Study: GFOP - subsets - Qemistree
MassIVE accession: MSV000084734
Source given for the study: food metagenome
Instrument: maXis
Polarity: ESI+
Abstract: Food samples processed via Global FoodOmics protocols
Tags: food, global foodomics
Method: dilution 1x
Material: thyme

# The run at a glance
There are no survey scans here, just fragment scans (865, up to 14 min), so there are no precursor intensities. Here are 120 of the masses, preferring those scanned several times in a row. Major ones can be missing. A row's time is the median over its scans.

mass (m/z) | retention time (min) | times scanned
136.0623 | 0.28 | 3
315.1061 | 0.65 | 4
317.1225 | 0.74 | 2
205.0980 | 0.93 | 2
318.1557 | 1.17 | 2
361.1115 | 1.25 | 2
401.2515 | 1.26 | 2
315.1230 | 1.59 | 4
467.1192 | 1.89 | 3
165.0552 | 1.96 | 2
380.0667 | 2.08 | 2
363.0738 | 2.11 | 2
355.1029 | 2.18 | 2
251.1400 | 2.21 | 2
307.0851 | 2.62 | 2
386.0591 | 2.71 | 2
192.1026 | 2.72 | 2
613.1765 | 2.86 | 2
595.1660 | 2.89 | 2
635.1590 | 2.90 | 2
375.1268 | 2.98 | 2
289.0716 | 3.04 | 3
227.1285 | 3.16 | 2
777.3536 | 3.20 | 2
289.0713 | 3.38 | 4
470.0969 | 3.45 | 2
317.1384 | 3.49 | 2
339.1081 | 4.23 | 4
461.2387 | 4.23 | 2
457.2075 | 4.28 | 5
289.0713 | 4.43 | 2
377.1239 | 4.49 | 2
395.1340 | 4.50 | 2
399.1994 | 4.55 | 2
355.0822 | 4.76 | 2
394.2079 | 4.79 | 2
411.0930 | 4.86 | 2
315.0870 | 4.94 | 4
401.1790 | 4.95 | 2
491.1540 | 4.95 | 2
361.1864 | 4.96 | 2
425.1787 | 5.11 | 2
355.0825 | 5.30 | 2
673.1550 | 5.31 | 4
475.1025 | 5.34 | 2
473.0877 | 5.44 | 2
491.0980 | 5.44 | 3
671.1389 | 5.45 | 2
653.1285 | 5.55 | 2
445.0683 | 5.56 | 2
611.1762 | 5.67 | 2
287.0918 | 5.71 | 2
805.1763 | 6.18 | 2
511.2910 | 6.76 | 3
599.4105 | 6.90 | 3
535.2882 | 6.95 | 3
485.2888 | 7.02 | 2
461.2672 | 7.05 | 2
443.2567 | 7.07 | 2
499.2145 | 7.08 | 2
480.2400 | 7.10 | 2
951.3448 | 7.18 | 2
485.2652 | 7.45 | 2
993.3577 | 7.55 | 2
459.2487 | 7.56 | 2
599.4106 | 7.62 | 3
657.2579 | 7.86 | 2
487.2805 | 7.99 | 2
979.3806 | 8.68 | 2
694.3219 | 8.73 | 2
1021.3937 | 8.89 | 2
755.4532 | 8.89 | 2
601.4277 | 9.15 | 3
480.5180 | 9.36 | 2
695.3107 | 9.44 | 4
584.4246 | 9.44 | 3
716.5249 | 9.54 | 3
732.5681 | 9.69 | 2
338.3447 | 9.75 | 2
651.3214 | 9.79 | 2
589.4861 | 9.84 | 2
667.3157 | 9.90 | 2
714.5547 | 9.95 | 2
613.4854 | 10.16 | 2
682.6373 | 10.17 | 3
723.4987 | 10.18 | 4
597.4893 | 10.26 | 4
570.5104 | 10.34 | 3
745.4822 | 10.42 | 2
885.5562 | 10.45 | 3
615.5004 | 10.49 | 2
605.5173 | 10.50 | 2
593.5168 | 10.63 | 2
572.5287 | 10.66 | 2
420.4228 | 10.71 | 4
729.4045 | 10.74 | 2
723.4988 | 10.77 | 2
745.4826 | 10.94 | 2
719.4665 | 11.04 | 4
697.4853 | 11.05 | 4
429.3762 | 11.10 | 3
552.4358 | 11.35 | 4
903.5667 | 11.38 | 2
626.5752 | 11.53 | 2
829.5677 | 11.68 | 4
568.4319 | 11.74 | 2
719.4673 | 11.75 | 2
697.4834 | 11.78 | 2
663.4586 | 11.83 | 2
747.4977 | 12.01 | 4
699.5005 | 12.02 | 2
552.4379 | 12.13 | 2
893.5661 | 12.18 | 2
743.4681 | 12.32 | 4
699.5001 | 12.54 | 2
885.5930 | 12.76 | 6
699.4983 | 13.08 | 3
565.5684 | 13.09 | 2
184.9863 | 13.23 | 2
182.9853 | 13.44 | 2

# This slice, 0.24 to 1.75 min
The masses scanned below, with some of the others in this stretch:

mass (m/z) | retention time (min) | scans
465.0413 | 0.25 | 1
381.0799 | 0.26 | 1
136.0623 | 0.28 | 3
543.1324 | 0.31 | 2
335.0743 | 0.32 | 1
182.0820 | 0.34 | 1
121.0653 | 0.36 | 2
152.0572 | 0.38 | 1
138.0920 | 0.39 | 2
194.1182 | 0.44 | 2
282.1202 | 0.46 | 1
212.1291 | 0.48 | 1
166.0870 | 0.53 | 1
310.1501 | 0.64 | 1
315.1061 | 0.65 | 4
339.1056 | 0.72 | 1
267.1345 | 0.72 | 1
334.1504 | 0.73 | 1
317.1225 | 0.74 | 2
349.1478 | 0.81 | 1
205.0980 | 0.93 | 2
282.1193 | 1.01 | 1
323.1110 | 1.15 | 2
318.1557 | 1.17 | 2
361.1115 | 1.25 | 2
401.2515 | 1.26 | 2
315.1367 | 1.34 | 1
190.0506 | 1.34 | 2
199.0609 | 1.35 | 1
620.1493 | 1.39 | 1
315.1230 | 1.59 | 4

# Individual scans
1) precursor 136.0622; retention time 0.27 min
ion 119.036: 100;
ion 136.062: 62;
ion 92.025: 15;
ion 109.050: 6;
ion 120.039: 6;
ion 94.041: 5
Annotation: [M+H]+, C5H5N5, Nc1ncnc2[nH]cnc12, Adenine [level 2]

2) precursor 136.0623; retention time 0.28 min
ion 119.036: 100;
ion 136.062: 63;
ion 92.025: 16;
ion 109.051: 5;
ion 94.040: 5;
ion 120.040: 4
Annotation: The ion is C5H6N5+.

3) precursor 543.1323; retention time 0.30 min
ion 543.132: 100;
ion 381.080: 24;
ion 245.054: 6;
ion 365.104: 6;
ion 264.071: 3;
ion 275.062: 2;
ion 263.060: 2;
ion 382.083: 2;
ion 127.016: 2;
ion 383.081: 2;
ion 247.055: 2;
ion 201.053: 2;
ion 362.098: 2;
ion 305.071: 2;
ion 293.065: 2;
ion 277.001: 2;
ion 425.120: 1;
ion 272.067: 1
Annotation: Likely formula C21H28O15 ([M+Na]+, ion C21H28NaO15+). This scan alone may not settle the call.

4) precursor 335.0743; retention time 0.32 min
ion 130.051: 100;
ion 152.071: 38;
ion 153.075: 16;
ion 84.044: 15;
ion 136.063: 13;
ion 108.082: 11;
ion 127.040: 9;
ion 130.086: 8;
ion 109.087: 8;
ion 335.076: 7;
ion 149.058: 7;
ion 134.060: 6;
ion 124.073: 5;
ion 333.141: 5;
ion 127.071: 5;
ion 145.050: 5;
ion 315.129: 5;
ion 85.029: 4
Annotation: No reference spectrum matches. No confident formula. By mass alone: 130.051 C5H8NO3+, 108.082 C7H10N+, 84.044 C4H6NO+.

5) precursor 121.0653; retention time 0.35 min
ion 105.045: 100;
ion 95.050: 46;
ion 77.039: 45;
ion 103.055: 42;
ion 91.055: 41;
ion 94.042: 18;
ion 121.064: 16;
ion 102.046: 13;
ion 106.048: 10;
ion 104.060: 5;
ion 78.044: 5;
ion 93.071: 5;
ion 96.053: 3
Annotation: The ion is C8H9O+.

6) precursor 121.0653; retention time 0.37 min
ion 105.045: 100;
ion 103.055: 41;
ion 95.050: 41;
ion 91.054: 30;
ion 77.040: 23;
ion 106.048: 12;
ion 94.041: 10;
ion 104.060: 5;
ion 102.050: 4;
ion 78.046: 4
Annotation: The ion is C8H9O+.

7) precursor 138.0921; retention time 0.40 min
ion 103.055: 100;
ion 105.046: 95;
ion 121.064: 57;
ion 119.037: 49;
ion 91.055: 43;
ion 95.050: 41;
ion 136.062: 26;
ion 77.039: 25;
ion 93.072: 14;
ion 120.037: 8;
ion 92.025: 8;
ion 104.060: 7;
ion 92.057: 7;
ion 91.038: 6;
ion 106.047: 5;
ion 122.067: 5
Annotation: The ion is C8H12NO+. Another ion of the same compound would help confirm this.

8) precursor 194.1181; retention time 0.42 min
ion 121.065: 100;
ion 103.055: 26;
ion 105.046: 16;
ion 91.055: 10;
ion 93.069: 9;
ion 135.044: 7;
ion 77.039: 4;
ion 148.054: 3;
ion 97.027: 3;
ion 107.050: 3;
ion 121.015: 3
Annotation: The ion is C11H16NO2+.

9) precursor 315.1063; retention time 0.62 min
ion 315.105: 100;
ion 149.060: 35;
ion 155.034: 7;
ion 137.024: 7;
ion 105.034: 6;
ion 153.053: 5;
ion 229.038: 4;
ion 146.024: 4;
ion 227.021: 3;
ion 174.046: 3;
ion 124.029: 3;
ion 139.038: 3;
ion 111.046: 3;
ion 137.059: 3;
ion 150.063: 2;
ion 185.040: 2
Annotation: Likely formula C12H20O8 ([M+Na]+, ion C12H20NaO8+). Another ion of the same compound would help confirm this.

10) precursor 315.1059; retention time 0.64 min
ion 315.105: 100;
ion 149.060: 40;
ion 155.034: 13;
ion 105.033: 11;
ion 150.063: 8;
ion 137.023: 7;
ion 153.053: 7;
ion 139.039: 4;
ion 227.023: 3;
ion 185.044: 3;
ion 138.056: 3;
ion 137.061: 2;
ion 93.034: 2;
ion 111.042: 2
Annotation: Likely formula C12H20O8 ([M+Na]+, ion C12H20NaO8+). Another ion of the same compound would help confirm this.

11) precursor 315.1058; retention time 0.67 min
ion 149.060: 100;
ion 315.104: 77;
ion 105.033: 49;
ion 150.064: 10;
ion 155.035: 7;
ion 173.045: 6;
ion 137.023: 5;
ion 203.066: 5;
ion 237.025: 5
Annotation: Likely formula C12H20O8 ([M+Na]+, ion C12H20NaO8+). Another ion of the same compound would help confirm this.

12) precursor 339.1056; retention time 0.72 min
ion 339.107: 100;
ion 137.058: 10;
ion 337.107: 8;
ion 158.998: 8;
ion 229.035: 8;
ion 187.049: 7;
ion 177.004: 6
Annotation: Tentatively Hydroxytyrosol 1-O-glucoside, OCC1OC(OCCc2ccc(O)c(O)c2)C(O)C(O)C1O or a related isomer (C14H20O8, [M+Na]+). Another ion of the same compound would help confirm this.

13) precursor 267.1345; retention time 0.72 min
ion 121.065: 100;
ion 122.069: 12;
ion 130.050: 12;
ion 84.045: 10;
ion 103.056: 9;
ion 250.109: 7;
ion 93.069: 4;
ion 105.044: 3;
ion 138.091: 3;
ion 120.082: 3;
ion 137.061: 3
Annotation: Tentatively gamma-glutamyltyramine, NC(CCC(=O)NCCc1ccc(O)cc1)C(=O)O (C13H18N2O4, [M+H]+).
Structure candidates for C13H18N2O4 [M+H]+, most likely first: 0.69 gamma-glutamyltyramine, NC(CCC(=O)NCCc1ccc(O)cc1)C(=O)O | 0.05 NC(=O)CCC(NCCc1ccc(O)cc1)C(=O)O | 0.26 something else

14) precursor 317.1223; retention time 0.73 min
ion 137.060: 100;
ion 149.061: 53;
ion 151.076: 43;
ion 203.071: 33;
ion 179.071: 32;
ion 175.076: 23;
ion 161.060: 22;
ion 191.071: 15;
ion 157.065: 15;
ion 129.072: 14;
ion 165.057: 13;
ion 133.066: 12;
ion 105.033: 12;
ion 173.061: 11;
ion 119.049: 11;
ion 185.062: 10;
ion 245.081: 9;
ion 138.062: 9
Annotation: Comes out with scan 12, and together they fit one molecule, C14H20O8, as [M+Na]+ there and [M+H]+ here. Tentatively Hydroxytyrosol 1-O-glucoside, OCC1OC(OCCc2ccc(O)c(O)c2)C(O)C(O)C1O or a related isomer (C14H20O8, [M+H]+).
Structure candidates for C14H20O8 [M+H]+, most likely first: 0.11 Hydroxytyrosol 1-O-glucoside, OCC1OC(OCCc2ccc(O)c(O)c2)C(O)C(O)C1O | 0.89 something else

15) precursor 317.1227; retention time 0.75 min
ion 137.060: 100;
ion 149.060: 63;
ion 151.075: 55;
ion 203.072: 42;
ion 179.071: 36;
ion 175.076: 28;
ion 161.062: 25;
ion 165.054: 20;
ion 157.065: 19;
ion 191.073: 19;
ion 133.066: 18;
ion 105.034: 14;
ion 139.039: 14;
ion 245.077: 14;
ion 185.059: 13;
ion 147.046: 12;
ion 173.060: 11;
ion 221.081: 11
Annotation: Comes out with scan 12, and together they fit one molecule, C14H20O8, as [M+Na]+ there and [M+H]+ here. Tentatively Hydroxytyrosol 1-O-glucoside, OCC1OC(OCCc2ccc(O)c(O)c2)C(O)C(O)C1O or a related isomer (C14H20O8, [M+H]+).
Structure candidates for C14H20O8 [M+H]+, most likely first: 0.11 Hydroxytyrosol 1-O-glucoside, OCC1OC(OCCc2ccc(O)c(O)c2)C(O)C(O)C1O | 0.89 something else

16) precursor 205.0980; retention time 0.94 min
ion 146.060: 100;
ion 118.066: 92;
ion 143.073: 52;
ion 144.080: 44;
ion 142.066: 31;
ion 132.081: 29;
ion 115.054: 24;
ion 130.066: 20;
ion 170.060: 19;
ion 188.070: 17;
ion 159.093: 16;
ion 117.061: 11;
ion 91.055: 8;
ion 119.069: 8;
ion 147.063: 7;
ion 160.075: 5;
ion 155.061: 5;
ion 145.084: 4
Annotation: [M+H]+, C11H12N2O2, NC(Cc1c[nH]c2ccccc12)C(=O)O, Tryptophan [level 2]

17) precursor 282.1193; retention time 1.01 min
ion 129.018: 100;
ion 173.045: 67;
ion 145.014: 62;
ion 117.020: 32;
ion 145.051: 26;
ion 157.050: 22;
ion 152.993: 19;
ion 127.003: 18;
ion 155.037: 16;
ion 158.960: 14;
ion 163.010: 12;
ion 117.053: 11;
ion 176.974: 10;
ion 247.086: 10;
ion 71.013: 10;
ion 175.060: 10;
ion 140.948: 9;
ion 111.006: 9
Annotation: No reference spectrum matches. No confident formula. By mass alone: 117.020 C4H5O4+, 71.013 C3H3O2+.

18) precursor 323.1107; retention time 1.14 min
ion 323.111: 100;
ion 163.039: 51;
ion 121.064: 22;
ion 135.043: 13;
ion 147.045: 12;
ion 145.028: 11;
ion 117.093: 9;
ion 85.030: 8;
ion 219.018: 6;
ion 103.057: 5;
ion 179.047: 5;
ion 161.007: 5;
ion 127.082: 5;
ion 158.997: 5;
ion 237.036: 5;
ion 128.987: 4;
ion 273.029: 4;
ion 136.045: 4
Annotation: Tentatively Salidroside, OCC1OC(OCCc2ccc(O)cc2)C(O)C(O)C1O or a related isomer (C14H20O7, [M+Na]+). Another ion of the same compound would help confirm this.

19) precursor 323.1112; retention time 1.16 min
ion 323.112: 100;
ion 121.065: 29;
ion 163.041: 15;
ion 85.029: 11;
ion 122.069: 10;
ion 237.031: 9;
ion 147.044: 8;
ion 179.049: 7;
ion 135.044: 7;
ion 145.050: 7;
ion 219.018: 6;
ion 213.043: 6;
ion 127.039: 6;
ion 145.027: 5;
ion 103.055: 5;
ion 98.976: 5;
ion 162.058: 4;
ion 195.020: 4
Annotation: Likely Salidroside, OCC1OC(OCCc2ccc(O)cc2)C(O)C(O)C1O or a close isomer (C14H20O7, [M+Na]+). Another ion of the same compound would help confirm this.

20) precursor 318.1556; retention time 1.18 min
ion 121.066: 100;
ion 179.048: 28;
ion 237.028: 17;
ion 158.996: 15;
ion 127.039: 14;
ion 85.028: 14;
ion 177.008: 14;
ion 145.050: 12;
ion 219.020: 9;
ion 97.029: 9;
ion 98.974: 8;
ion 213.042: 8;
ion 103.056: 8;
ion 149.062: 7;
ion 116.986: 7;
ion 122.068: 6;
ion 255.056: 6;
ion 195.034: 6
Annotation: Elutes with scan 19, and the two masses fit one molecule, C14H20O7, as [M+Na]+ there and [M+NH4]+ here. Going by this scan only: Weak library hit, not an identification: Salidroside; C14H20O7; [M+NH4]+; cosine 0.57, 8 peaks. No confident formula. By mass alone: 121.066 C8H9O+, 85.028 C4H5O2+.

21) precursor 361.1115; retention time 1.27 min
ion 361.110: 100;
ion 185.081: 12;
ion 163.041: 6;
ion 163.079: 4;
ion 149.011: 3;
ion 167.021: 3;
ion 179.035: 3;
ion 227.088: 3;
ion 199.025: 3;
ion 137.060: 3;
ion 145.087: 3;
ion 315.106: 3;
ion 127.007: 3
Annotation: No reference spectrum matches. Candidate ion formulas, none certain: C11H25N2O7S2+, score 0.13. Mass differences fit CH2O2 to 315.106, C6H8O6 to 185.081. By mass alone: 145.087 C7H13O3+.

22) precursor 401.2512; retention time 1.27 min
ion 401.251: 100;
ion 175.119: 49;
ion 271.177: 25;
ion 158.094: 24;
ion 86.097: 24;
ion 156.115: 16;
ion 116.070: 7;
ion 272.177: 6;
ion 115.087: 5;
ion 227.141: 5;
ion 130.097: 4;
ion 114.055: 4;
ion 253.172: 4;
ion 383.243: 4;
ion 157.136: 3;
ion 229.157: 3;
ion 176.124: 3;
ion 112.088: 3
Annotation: Likely formula C17H32N6O5 ([M+H]+, ion C17H33N6O5+).

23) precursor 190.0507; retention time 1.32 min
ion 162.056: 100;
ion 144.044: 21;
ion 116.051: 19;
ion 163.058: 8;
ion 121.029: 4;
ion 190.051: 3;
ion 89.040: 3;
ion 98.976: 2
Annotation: Putatively Kynurenic acid (C10H7NO3, [M+H]+): c1ccc2c(=O)cc(C(=O)O)[nH]c2c1 The spectrum does not separate it from 1-oxo-1,2-dihydroisoquinoline-3-carboxylic acid (O=C(O)c1cc2ccccc2c(=O)[nH]1).

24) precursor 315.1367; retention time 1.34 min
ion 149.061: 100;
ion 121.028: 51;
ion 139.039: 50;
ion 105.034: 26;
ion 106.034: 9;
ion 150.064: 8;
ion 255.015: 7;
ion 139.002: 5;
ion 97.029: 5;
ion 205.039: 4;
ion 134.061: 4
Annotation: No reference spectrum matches. Candidate ion formulas, none certain: C17H19N2O4+, score 0.12.

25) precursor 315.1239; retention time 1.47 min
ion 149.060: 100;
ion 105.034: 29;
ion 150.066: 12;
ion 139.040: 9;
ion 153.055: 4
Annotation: Likely Diethylene glycol dibenzoate, O=C(OCCOCCOC(=O)c1ccccc1)c1ccccc1 or a close isomer (C18H18O5, [M+H]+).
Structure candidates for C18H18O5 [M+H]+, most likely first: 0.42 Diethylene glycol dibenzoate, O=C(OCCOCCOC(=O)c1ccccc1)c1ccccc1 | 0.58 something else

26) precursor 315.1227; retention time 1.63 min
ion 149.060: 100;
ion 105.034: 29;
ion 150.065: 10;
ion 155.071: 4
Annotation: Likely Diethylene glycol dibenzoate, O=C(OCCOCCOC(=O)c1ccccc1)c1ccccc1 or a close isomer (C18H18O5, [M+H]+).
Structure candidates for C18H18O5 [M+H]+, most likely first: 0.42 Diethylene glycol dibenzoate, O=C(OCCOCCOC(=O)c1ccccc1)c1ccccc1 | 0.58 something else

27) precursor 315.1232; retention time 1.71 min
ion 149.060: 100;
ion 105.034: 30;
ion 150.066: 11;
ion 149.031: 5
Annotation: Likely Diethylene glycol dibenzoate, O=C(OCCOCCOC(=O)c1ccccc1)c1ccccc1 or a close isomer (C18H18O5, [M+H]+).
Structure candidates for C18H18O5 [M+H]+, most likely first: 0.42 Diethylene glycol dibenzoate, O=C(OCCOCCOC(=O)c1ccccc1)c1ccccc1 | 0.58 something else

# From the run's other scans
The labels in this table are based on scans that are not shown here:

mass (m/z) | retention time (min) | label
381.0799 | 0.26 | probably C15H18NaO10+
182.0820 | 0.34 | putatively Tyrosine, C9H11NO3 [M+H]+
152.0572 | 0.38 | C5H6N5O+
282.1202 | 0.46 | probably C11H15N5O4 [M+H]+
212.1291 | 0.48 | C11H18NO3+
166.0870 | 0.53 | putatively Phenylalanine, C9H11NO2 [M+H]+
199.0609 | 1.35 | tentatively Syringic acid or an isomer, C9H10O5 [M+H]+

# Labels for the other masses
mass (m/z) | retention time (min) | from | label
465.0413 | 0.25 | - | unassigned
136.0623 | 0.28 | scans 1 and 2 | putatively Adenine, C5H5N5 [M+H]+
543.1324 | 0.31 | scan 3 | probably C21H28O15 [M+Na]+
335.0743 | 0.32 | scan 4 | unassigned
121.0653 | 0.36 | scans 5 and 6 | C8H9O+
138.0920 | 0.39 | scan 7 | probably C8H12NO+
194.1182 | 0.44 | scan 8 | C11H16NO2+
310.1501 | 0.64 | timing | probably [M+NH4]+ of the molecule that gives 315.1061 (C12H20O8)
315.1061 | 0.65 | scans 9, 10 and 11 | probably C12H20O8 [M+Na]+
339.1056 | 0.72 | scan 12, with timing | probably [M+Na]+ of the molecule that gives 317.1225 (tentatively Hydroxytyrosol 1-O-glucoside or an isomer)
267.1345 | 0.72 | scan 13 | tentatively gamma-glutamyltyramine, C13H18N2O4 [M+H]+
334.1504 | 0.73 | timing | probably [M+NH4]+ of the molecule that gives 317.1225 (tentatively Hydroxytyrosol 1-O-glucoside or an isomer)
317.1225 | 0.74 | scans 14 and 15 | tentatively Hydroxytyrosol 1-O-glucoside or an isomer, C14H20O8 [M+H]+
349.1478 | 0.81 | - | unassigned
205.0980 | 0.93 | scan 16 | putatively Tryptophan, C11H12N2O2 [M+H]+
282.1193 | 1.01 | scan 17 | unassigned
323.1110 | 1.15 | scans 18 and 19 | likely Salidroside or an isomer, C14H20O7 [M+Na]+
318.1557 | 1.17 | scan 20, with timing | probably [M+NH4]+ of the molecule that gives 323.1110 (likely Salidroside or an isomer)
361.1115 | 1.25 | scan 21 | unassigned
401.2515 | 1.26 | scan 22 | probably C17H32N6O5 [M+H]+
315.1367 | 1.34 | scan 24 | unassigned
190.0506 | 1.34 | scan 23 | putatively Kynurenic acid or an isomer, C10H7NO3 [M+H]+
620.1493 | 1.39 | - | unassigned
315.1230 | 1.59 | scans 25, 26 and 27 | likely Diethylene glycol dibenzoate or an isomer, C18H18O5 [M+H]+, usually a lab contaminant

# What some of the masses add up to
- At 0.65 min, 2 masses probably come from one molecule, C12H20O8: 315.1061 [M+Na]+ and 310.1501 [M+NH4]+.
- At 0.74 min, 3 masses probably come from one molecule, tentatively Hydroxytyrosol 1-O-glucoside or an isomer (C14H20O8): 317.1225 [M+H]+, 339.1056 [M+Na]+ and 334.1504 [M+NH4]+.
- At 1.15 min, 2 masses probably come from one molecule, likely Salidroside or an isomer (C14H20O7): 323.1110 [M+Na]+ and 318.1557 [M+NH4]+.